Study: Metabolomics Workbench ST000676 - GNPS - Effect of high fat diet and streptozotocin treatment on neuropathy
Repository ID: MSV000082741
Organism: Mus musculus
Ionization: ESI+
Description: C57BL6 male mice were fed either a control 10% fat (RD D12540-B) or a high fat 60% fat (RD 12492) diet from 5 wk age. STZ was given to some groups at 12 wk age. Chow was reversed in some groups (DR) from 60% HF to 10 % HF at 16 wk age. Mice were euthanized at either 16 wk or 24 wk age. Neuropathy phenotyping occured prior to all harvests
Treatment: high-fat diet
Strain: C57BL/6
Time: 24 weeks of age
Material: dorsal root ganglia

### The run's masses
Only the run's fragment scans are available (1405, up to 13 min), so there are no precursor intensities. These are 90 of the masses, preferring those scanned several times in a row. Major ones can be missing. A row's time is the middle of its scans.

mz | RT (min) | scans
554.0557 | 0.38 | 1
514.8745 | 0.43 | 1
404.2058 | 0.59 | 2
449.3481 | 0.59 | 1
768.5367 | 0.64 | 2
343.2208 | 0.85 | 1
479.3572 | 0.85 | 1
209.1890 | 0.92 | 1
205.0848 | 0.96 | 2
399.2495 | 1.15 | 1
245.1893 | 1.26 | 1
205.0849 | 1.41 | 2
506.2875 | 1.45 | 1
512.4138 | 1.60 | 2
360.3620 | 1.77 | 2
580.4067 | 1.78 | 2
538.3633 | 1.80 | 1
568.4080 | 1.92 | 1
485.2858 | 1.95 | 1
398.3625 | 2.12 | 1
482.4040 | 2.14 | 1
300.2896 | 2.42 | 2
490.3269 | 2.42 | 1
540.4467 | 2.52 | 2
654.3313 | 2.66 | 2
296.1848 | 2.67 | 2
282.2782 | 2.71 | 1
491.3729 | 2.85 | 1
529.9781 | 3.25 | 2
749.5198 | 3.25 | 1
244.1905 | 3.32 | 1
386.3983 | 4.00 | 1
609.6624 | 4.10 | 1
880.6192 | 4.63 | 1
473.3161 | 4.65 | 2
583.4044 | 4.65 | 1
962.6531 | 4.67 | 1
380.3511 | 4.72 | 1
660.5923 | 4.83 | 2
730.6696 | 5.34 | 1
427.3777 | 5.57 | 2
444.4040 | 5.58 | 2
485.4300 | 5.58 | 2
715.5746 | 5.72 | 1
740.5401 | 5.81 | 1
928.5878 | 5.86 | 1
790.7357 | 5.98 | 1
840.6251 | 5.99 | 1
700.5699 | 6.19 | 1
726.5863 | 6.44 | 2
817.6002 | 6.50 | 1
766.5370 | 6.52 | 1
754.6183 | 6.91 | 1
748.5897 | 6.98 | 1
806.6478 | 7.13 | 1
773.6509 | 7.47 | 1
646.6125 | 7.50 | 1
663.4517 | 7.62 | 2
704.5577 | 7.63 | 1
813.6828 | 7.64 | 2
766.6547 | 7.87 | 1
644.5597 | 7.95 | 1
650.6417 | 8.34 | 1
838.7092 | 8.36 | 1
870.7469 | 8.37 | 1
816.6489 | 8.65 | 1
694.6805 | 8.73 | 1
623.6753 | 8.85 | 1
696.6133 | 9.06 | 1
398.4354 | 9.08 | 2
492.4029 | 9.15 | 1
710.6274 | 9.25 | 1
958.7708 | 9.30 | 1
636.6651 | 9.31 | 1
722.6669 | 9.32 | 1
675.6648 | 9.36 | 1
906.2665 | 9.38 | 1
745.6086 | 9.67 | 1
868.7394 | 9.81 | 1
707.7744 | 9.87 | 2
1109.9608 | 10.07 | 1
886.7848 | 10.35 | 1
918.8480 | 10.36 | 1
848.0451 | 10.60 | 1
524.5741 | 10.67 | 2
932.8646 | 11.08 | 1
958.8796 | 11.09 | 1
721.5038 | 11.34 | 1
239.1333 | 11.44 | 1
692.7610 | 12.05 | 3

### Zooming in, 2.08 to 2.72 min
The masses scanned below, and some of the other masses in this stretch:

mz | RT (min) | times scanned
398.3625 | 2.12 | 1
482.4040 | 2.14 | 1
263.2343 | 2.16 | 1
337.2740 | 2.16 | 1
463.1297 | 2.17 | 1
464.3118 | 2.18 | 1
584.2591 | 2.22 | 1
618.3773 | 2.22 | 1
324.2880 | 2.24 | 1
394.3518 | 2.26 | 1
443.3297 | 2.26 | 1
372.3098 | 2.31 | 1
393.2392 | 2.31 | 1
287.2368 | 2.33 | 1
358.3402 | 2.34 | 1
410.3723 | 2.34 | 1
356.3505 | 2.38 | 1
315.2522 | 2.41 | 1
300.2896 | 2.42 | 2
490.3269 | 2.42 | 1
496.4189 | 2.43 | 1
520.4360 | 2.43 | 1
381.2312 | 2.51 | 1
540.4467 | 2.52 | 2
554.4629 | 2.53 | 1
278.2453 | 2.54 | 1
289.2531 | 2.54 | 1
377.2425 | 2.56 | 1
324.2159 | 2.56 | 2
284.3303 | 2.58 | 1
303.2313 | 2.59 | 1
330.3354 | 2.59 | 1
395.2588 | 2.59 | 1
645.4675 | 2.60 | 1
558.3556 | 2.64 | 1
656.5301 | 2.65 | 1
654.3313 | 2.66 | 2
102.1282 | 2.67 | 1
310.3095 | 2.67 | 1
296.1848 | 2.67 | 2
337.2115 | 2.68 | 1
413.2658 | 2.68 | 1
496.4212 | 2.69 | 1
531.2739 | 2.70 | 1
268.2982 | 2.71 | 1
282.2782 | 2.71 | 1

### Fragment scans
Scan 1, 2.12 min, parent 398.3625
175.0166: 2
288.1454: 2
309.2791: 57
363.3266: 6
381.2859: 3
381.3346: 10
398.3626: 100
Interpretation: Composition C24H48NO3+; not identified further.
Peak assignments:
  309.2791: C20H37O2+ loss of C4H11NO
  363.3266: C24H43O2+ loss of H2O + NH3
  381.3346: C24H45O3+ loss of NH3
  398.3626: precursor
Possible structures for C24H48NO3 [M]+ (probability):
  0.11 CCCCCCCCC=CCCCCCCCC(=O)OCC[N+](C)(C)CCO
  0.89 something else

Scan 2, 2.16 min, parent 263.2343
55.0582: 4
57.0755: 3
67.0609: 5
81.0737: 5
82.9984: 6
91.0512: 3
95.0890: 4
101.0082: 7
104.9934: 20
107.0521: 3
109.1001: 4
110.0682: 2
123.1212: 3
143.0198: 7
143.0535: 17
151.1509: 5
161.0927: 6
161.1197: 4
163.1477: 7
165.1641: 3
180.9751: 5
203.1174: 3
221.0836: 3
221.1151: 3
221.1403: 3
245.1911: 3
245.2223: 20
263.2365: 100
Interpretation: No formula scored well. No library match.

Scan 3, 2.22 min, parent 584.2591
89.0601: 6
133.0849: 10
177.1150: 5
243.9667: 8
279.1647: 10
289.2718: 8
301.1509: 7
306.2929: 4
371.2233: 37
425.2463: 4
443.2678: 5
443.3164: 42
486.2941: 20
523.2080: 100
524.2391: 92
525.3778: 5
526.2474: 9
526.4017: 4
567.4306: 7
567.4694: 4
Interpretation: Losses from the precursor: C2H4O2 to 524.2391. Fragments with one fitting formula: 89.0601 C4H9O2+. No formula scored well. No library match.

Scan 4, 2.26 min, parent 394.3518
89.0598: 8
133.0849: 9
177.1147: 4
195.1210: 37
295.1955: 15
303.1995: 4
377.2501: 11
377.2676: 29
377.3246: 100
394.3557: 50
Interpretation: Losses from the precursor: NH3 to 377.3246. Fragments with one fitting formula: 89.0598 C4H9O2+. No formula scored well. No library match.

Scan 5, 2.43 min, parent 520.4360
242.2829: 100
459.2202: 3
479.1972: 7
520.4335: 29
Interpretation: Tentative formulas, best first: C32H58NO4+, score 0.58. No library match.

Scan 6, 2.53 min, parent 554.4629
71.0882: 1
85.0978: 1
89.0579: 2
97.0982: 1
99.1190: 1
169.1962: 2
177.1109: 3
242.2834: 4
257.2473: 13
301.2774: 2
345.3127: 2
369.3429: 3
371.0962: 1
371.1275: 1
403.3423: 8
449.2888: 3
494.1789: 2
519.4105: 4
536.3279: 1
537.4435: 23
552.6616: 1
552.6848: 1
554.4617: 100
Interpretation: Best ion formula, uncertain: C29H64NO8+. This spectrum alone may not be enough to confirm it.

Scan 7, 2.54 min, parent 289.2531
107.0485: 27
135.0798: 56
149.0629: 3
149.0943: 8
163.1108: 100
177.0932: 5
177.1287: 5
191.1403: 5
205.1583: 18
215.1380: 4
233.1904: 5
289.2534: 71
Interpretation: Composition C20H33O+; not identified further.
Peak assignments:
  107.0485: C7H7O+
  135.0798: C9H11O+
  163.1108: C11H15O+
  205.1583: C14H21O+ loss of C6H12
  233.1904: C16H25O+ loss of C4H8
  289.2534: precursor

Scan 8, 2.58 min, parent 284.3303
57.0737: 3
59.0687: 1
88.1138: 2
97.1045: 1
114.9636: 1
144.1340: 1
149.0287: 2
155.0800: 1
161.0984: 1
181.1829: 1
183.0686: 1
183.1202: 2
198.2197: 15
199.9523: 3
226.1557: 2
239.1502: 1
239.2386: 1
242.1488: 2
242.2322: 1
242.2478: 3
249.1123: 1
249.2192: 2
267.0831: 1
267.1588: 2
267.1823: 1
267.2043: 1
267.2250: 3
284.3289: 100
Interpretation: Best ion formula, uncertain: C19H42N+.

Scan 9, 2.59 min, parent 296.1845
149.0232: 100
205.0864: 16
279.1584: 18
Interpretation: [M+NH4]+ of C16H22O4; a weak lead is Dibutyl phthalate, CCCCOC(=O)c1ccccc1C(=O)OCCCC or something close to it.
Peak assignments:
  149.0232: C8H5O3+
  279.1584: C16H23O4+ loss of NH3

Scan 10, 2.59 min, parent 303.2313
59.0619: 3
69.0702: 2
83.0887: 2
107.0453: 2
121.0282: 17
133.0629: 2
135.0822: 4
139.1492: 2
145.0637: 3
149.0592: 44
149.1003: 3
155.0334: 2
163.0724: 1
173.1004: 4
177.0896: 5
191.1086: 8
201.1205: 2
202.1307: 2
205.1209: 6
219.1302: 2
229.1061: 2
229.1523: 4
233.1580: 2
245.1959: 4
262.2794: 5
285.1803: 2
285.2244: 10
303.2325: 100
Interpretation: Best ion formula, uncertain: C20H31O2+. This scan alone may not settle the call.
Peak assignments:
  69.0702: C5H9+
  121.0282: C7H5O2+
  145.0637: C10H9O+
  149.0592: C9H9O2+
  205.1209: C13H17O2+ loss of C7H14
  303.2325: precursor

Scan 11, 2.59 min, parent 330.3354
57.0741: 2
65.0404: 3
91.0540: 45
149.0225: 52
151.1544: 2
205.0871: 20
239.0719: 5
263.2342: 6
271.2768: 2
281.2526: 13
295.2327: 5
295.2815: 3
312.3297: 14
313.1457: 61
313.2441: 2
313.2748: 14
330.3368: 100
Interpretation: Best ion formula, uncertain: C20H44NO2+. Some main peaks are unassigned, so the spectrum may be mixed.

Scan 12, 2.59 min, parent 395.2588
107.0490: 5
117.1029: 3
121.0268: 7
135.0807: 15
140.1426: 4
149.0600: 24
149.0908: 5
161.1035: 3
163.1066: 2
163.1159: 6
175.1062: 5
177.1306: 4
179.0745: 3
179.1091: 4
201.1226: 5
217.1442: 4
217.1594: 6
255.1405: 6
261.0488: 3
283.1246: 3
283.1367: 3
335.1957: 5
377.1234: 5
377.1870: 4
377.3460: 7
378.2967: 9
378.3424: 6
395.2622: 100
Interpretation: Fragments with one fitting formula: 163.1066 C6H15N2O3+, 140.1426 C9H18N+, 135.0807 C9H11O+, 117.1029 C5H13N2O+. No formula scored well. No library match.

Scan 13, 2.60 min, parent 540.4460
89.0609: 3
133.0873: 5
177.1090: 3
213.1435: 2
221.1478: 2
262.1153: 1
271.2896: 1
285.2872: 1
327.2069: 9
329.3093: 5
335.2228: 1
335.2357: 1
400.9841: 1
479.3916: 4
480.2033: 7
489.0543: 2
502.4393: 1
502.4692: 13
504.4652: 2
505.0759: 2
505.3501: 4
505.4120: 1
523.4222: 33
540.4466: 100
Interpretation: Best ion formula, uncertain: C28H62NO8+. This scan alone may not settle the call.

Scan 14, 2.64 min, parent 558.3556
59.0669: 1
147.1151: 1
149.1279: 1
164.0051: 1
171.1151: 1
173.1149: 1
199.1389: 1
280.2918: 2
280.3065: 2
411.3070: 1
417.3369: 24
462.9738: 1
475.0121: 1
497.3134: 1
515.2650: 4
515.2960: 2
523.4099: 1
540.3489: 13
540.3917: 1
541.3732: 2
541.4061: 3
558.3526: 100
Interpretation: lysophosphatidylethanolamine; LPE 24:4; C29H52NO7P; [M+H]+.
Peak assignments:
  417.3369: C27H45O3+
  558.3526: precursor

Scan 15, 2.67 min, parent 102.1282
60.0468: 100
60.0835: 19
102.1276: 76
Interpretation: Best ion formula, uncertain: C6H16N+.

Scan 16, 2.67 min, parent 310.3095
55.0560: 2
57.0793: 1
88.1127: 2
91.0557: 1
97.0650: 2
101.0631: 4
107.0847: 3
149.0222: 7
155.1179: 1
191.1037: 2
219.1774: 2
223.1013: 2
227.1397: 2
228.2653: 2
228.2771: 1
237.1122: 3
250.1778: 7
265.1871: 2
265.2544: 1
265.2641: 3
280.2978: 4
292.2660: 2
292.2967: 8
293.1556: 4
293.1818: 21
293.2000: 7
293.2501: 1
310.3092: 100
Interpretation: Losses from the precursor: CH2O to 280.2978. Fragments with one fitting formula: 107.0847 C8H11+, 97.0650 C6H9O+, 88.1127 C5H14N+. No formula scored well. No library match.

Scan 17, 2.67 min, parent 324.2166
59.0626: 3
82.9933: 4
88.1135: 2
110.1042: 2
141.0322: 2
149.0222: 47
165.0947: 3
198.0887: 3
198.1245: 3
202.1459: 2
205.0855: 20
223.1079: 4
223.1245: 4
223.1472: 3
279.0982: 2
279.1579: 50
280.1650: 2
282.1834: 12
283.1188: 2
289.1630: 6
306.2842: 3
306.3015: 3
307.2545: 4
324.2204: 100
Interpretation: Losses from the precursor: C2H7N to 279.1579. Tentative formulas, best first: C18H30NO4+, score 0.56. Under C18H30NO4+: assigned ions: 279.1579 C16H23O4+, 223.1472 C17H19+, 149.0222 C8H5O3+. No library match.

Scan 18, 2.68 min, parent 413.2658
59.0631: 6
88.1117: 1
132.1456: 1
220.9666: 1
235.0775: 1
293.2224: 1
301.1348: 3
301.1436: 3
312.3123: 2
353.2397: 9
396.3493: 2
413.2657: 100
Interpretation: Composition C24H38NaO4+; not identified further. This scan alone may not settle the call.

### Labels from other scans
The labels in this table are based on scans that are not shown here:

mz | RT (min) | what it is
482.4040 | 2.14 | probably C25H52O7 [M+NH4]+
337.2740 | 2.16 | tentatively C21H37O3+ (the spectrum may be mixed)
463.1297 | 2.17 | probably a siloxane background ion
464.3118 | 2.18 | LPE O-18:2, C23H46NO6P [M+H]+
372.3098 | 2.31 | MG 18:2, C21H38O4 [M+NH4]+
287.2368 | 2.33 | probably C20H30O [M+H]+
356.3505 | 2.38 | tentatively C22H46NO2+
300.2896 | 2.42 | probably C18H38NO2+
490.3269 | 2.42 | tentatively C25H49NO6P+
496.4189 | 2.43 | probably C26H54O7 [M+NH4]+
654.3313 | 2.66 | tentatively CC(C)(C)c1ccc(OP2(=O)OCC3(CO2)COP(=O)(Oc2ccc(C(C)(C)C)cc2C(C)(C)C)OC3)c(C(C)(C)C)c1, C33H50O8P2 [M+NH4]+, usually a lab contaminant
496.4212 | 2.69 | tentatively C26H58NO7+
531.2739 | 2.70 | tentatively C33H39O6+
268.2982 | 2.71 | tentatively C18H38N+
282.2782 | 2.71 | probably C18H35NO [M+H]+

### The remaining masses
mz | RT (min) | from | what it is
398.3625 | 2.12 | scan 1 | C24H48NO3+
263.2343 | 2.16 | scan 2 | no label
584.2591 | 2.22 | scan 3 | no label
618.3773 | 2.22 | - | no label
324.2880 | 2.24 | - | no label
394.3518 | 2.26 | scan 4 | no label
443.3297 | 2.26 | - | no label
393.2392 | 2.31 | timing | probably [M+K]+ of the molecule that gives 372.3098 (MG 18:2)
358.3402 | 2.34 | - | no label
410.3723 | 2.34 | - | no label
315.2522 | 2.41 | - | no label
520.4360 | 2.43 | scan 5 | no label
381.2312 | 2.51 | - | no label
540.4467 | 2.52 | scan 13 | tentatively C28H62NO8+
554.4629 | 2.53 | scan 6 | tentatively C29H64NO8+
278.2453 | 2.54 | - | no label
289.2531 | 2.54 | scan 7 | C20H33O+
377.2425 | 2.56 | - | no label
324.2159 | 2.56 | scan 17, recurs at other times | no label (perhaps background, or a peak's tail)
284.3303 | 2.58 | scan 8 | tentatively C19H42N+
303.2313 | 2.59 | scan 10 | tentatively C20H31O2+
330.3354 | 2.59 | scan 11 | tentatively C20H44NO2+ (the spectrum may be mixed)
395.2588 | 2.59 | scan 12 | no label
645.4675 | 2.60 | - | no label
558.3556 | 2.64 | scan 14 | LPE 24:4, C29H52NO7P [M+H]+
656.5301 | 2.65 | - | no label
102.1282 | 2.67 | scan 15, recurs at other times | tentatively C6H16N+ (perhaps background, or a peak's tail)
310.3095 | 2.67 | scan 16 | no label
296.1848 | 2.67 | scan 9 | tentatively Dibutyl phthalate or an isomer, C16H22O4 [M+NH4]+, usually a lab contaminant
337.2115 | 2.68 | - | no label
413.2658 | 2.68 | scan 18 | probably C24H38NaO4+

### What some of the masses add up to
- At 2.31 min, 2 masses probably come from one molecule, MG 18:2 (C21H38O4): 372.3098 [M+NH4]+ and 393.2392 [M+K]+.